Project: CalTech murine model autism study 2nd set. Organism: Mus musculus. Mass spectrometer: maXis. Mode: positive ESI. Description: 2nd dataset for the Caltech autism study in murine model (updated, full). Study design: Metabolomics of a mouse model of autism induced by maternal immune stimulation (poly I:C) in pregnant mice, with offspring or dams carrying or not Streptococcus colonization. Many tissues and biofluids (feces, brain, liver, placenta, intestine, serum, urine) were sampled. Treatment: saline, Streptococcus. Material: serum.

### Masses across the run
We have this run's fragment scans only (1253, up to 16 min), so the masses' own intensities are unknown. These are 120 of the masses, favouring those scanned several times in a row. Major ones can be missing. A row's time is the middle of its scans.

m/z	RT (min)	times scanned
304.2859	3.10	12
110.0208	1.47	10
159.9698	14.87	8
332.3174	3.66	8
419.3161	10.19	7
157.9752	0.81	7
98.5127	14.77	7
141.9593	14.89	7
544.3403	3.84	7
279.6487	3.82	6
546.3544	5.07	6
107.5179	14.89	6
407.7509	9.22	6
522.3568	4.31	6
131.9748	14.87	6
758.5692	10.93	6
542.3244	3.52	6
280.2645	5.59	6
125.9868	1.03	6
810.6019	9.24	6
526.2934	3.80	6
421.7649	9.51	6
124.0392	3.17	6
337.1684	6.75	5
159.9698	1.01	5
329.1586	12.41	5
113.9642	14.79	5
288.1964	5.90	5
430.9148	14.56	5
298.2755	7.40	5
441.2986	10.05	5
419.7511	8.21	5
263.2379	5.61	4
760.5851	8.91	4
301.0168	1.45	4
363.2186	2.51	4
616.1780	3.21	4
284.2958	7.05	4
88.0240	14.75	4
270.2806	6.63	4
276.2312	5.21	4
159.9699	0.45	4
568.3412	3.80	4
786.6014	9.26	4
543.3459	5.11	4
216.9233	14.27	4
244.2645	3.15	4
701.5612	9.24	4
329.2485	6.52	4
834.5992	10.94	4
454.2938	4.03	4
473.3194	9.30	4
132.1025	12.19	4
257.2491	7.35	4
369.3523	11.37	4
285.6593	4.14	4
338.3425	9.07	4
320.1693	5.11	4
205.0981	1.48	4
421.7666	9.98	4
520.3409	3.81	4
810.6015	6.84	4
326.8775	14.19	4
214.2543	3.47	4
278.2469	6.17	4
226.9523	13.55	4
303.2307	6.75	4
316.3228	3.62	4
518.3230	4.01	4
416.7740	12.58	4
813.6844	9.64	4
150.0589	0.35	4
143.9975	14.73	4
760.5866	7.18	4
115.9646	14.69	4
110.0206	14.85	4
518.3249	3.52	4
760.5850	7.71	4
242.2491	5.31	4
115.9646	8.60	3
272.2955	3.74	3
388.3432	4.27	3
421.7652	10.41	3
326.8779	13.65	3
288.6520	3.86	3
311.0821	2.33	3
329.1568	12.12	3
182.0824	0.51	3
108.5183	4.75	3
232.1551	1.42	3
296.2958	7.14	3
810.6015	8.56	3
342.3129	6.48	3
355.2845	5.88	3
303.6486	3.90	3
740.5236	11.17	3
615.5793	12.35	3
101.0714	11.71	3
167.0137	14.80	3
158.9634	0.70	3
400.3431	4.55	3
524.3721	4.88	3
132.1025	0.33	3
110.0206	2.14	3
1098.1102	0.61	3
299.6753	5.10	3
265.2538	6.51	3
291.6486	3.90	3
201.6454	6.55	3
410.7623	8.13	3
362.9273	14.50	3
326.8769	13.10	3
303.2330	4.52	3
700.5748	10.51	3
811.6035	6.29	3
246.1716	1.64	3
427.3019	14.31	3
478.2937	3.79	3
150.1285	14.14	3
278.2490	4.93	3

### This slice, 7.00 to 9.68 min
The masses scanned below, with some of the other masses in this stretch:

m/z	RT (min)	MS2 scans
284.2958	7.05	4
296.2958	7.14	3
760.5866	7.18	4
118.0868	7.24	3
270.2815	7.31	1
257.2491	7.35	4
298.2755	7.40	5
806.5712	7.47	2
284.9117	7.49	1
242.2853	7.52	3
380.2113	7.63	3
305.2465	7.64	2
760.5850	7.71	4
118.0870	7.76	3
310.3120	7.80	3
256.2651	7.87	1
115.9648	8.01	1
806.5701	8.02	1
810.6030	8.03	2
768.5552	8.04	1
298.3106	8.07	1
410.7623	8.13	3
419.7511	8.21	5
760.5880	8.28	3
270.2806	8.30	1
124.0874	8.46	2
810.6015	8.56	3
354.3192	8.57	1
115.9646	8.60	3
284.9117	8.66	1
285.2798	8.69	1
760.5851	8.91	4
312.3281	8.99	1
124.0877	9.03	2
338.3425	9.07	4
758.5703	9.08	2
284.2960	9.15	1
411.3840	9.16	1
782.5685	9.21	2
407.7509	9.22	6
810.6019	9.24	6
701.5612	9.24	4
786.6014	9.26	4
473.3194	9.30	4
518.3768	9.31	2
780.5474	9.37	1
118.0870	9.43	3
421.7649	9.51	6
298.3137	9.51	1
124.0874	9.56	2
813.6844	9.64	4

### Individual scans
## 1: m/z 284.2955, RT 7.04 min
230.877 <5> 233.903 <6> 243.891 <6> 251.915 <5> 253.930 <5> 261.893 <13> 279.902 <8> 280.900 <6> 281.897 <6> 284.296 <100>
Ion formula probably C18H38NO+.

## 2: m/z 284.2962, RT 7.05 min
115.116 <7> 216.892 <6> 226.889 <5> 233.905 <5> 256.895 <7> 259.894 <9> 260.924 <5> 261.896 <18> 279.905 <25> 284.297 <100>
Ion formula probably C18H38NO+.

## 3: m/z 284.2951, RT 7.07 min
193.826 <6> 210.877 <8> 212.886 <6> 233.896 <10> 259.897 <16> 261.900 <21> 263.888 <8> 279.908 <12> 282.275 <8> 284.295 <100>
Ion formula probably C18H38NO+.

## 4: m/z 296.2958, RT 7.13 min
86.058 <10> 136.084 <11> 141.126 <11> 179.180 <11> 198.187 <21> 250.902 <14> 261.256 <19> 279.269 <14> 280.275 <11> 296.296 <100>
Ion formula probably C19H38NO+.

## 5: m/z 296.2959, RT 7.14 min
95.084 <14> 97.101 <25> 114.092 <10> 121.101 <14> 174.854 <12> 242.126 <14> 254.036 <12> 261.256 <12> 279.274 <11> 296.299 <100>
Unassigned.

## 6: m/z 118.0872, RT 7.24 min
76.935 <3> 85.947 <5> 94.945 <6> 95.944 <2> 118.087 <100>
Ion formula probably C5H12NO2+. A better scan would help confirm this.

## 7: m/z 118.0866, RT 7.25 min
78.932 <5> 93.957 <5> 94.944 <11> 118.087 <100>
The ion is C5H12NO2+.

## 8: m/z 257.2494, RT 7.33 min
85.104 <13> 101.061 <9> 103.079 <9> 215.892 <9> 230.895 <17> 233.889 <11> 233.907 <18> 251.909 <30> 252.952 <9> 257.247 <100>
Ion formula probably C16H33O2+. A better scan would help confirm this.

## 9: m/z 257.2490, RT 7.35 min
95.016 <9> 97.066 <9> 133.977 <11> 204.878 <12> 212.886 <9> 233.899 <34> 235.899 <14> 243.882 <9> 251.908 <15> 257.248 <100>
Ion formula probably C16H33O2+. A better scan would help confirm this.

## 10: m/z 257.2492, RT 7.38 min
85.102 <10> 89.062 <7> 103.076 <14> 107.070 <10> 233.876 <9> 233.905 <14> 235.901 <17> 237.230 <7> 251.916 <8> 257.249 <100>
Ion formula probably C16H33O2+. A better scan would help confirm this.

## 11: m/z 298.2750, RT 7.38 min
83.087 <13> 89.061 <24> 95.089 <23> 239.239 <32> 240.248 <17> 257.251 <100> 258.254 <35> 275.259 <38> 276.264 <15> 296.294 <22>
The ion is C18H36NO2+. Some main peaks are unassigned, so the spectrum may be mixed.

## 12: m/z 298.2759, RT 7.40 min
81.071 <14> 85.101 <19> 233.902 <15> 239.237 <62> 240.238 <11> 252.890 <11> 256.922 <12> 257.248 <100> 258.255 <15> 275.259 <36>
The ion is C18H36NO2+. A better scan would help confirm this.
Fragment ions:
  85.101: C6H13+
  239.237: C16H31O+
  257.248: C16H33O2+

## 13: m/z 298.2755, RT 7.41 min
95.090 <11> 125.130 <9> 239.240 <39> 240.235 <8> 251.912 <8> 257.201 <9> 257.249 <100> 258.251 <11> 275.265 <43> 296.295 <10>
The ion is C18H36NO2+. A better scan would help confirm this. Some main peaks are unassigned, so the spectrum may be mixed.

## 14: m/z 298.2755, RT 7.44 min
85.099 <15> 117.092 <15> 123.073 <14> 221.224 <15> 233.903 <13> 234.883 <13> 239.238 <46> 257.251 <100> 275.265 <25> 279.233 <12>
Ion formula probably C18H36NO2+. Some main peaks are unassigned, so the spectrum may be mixed.

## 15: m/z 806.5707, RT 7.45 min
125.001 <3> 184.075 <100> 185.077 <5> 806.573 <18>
[M+H]+ of PC 38:6, C46H80NO8P.

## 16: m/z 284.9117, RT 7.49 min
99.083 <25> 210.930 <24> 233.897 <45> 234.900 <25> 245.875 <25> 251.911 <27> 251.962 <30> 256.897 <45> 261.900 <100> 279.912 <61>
Not annotated.

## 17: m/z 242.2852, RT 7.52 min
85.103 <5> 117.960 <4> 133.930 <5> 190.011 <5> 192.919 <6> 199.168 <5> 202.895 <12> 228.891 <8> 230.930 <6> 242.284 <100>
Ion formula probably C16H36N+.

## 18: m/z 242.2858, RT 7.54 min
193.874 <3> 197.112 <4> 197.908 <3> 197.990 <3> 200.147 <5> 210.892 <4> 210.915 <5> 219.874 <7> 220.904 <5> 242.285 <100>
Ion formula probably C16H36N+. A better scan would help confirm this.

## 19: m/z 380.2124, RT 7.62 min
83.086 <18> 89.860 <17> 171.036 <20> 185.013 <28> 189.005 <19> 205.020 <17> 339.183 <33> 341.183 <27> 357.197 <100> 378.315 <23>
Unassigned.

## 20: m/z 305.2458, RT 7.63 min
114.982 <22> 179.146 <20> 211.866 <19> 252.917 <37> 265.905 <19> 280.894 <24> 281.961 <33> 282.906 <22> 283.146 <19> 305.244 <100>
Ion formula probably C18H34NaO2+. This ion alone may not settle the call. Some main peaks are unassigned, so the spectrum may be mixed.

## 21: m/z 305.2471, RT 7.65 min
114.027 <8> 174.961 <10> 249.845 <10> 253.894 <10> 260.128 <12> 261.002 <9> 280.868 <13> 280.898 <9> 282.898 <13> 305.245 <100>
Ion formula probably C18H34NaO2+. This ion alone may not settle the call.

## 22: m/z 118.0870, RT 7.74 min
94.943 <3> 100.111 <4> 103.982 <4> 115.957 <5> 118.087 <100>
Ion formula probably C5H12NO2+.

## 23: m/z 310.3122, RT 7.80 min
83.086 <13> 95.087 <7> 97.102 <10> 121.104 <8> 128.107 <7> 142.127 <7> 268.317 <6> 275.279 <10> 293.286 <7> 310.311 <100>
Ion formula probably C20H40NO+.

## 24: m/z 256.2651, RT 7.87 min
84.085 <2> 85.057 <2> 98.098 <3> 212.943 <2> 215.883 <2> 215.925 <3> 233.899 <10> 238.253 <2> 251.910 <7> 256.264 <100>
Ion formula probably C16H34NO+. The call may need more than this one scan.

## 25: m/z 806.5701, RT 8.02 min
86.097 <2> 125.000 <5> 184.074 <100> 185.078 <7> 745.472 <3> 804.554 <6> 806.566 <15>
[M+H]+ of PC 38:6, C46H80NO8P (rule-based lipid annotation).
Fragment ions:
  125.000: C2H6O4P+
  184.074: C5H15NO4P+
  806.566: C46H81NO8P+ (precursor)

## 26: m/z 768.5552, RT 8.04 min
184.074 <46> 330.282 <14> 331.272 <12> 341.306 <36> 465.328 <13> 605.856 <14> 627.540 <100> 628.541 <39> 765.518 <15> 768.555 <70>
The ion is C43H79NO8P+.
Fragment ions:
  184.074: C5H15NO4P+
  330.282: C22H36NO+
  341.306: C21H41O3+
  627.540: C41H71O4+
  768.555: C43H79NO8P+ (precursor)

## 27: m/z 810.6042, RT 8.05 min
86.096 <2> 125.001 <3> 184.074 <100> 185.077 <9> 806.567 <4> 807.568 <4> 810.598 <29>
[M+H]+ of PC 38:4, C46H84NO8P (rule-based lipid annotation).
Fragment ions:
  184.074: C5H15NO4P+
  810.598: C46H85NO8P+ (precursor)

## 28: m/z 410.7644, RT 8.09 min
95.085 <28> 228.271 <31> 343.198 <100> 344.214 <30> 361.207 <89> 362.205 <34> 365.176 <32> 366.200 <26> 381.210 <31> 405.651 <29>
Unknown.

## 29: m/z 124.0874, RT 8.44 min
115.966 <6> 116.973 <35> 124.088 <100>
Reads as inorganic or metal-containing ion.

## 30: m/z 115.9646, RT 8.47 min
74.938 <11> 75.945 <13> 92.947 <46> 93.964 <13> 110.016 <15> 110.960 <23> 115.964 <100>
Reads as inorganic or metal-containing ion. A better scan would help confirm this.

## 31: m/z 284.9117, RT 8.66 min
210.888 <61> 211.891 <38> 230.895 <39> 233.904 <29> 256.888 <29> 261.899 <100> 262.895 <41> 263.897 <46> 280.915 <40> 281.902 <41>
No confident match or formula.

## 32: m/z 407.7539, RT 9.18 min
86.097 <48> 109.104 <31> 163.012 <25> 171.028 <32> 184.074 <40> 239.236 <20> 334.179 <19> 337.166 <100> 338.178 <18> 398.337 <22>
Not annotated.

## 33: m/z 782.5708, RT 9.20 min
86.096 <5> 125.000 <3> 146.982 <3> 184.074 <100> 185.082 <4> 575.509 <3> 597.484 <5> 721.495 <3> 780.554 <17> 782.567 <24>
Ion formula probably C44H81NO8P+.
Fragment ions:
  86.096: C5H12N+
  184.074: C5H15NO4P+
  185.082: C9H13O4+
  597.484: C32H70O7P+
  782.567: C44H81NO8P+ (precursor)

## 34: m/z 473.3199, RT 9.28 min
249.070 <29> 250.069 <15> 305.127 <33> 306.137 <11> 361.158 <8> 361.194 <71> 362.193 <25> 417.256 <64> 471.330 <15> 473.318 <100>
C29H46O3P+; most likely C29H45O3P as [M+H]+. No structure assigned.
Structure candidates for C29H45O3P [M+H]+, most likely first:
  CC(C)(C)c1ccc(OP(C)(=O)Oc2ccc(C(C)(C)C)cc2C(C)(C)C)c(C(C)(C)C)c1: 25%
  bis(2,4-ditert-butylphenyl) methyl phosphite, COP(Oc1ccc(C(C)(C)C)cc1C(C)(C)C)Oc1ccc(C(C)(C)C)cc1C(C)(C)C: 14%
  Cc1cc(C(C)(C)C)c(OP(O)Oc2ccc(C(C)(C)C)cc2C(C)(C)C)c(C(C)(C)C)c1: 11%
  something else: 50%
Fragment ions:
  306.137: C17H23O3P+•
  361.194: C21H30O3P+
  417.256: C25H38O3P+
  473.318: C29H46O3P+ (precursor)

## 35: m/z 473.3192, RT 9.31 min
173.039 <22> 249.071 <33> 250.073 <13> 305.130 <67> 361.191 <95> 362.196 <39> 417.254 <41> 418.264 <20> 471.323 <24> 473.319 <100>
C29H46O3P+; most likely C29H45O3P as [M+H]+. No structure assigned.
Structure candidates for C29H45O3P [M+H]+, most likely first:
  CC(C)(C)c1ccc(OP(C)(=O)Oc2ccc(C(C)(C)C)cc2C(C)(C)C)c(C(C)(C)C)c1: 25%
  bis(2,4-ditert-butylphenyl) methyl phosphite, COP(Oc1ccc(C(C)(C)C)cc1C(C)(C)C)Oc1ccc(C(C)(C)C)cc1C(C)(C)C: 14%
  Cc1cc(C(C)(C)C)c(OP(O)Oc2ccc(C(C)(C)C)cc2C(C)(C)C)c(C(C)(C)C)c1: 11%
  something else: 50%
Fragment ions:
  305.130: C17H22O3P+
  361.191: C21H30O3P+
  417.254: C25H38O3P+
  418.264: C25H39O3P+•
  473.319: C29H46O3P+ (precursor)

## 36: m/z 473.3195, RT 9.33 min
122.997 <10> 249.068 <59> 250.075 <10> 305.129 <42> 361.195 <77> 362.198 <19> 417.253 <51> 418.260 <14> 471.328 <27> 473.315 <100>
C29H46O3P+; most likely C29H45O3P as [M+H]+. No structure assigned. Likely class: Benzene and substituted derivatives.
Structure candidates for C29H45O3P [M+H]+, most likely first:
  CC(C)(C)c1ccc(OP(C)(=O)Oc2ccc(C(C)(C)C)cc2C(C)(C)C)c(C(C)(C)C)c1: 25%
  bis(2,4-ditert-butylphenyl) methyl phosphite, COP(Oc1ccc(C(C)(C)C)cc1C(C)(C)C)Oc1ccc(C(C)(C)C)cc1C(C)(C)C: 14%
  Cc1cc(C(C)(C)C)c(OP(O)Oc2ccc(C(C)(C)C)cc2C(C)(C)C)c(C(C)(C)C)c1: 11%
  something else: 50%
Fragment ions:
  250.075: C13H15O3P+•
  305.129: C17H22O3P+
  361.195: C21H30O3P+
  417.253: C25H38O3P+
  473.315: C29H46O3P+ (precursor)

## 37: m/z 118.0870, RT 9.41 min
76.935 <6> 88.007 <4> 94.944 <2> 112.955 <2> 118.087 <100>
Ion formula probably C5H12NO2+.

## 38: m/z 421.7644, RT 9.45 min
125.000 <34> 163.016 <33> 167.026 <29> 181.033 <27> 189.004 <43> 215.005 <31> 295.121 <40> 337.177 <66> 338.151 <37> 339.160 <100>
Unassigned.

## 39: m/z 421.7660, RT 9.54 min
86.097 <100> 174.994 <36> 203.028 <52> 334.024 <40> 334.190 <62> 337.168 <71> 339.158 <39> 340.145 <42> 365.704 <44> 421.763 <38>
Precursor loses C4H8 to 365.704.

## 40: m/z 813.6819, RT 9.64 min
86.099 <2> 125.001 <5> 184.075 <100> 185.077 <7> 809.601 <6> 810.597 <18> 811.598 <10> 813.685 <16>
Fragments are those of a sphingomyelin. Mass fits SM 42:2;O2, C47H93N2O6P, as [M+H]+.
Fragment ions:
  184.075: C5H15NO4P+
  813.685: C47H94N2O6P+ (precursor)

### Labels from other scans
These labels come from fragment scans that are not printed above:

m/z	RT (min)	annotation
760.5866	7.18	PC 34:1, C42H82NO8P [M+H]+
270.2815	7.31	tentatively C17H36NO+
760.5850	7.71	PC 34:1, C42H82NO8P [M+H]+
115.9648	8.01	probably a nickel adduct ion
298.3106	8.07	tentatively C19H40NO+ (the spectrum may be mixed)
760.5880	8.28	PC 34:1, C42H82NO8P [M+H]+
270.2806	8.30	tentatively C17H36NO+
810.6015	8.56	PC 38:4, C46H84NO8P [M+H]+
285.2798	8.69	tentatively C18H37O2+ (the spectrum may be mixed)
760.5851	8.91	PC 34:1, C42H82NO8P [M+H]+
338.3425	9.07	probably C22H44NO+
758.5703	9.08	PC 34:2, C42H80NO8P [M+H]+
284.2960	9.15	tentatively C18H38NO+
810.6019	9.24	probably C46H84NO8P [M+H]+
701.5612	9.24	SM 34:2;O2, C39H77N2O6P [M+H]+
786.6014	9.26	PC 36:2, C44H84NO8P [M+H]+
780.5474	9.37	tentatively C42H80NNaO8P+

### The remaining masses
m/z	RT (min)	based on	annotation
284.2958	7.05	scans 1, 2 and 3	tentatively C18H38NO+
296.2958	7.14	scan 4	tentatively C19H38NO+
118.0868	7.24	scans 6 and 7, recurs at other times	tentatively C5H12NO2+ (perhaps background, or a peak's tail)
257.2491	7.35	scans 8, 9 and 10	tentatively C16H33O2+
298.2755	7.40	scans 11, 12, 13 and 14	probably C18H36NO2+ (the spectrum may be mixed)
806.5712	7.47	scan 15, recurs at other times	PC 38:6, C46H80NO8P [M+H]+ (perhaps background, or a peak's tail)
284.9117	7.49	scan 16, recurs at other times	unknown (perhaps background, or a peak's tail)
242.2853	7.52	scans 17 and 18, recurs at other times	tentatively C16H36N+ (perhaps background, or a peak's tail)
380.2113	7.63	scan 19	unknown
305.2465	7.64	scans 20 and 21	tentatively C18H34NaO2+ (the spectrum may be mixed)
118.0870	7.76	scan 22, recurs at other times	tentatively C5H12NO2+ (perhaps background, or a peak's tail)
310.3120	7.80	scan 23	tentatively C20H40NO+
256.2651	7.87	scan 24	tentatively C16H34NO+
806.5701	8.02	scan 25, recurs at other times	PC 38:6, C46H80NO8P [M+H]+ (perhaps background, or a peak's tail)
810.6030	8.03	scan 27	PC 38:4, C46H84NO8P [M+H]+
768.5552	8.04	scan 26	C43H79NO8P+
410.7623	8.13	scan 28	unknown
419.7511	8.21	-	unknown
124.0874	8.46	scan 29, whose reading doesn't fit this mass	unknown
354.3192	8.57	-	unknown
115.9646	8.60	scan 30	probably an inorganic or metal-containing ion
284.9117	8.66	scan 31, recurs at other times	unknown (perhaps background, or a peak's tail)
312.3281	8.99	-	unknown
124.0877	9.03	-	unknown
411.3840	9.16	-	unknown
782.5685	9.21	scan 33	tentatively C44H81NO8P+
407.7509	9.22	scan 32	unknown
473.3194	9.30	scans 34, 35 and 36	probably C29H45O3P [M+H]+
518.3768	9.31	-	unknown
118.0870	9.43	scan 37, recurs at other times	tentatively C5H12NO2+ (perhaps background, or a peak's tail)
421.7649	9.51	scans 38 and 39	unknown
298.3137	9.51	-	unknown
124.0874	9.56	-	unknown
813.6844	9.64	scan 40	SM 42:2;O2, C47H93N2O6P [M+H]+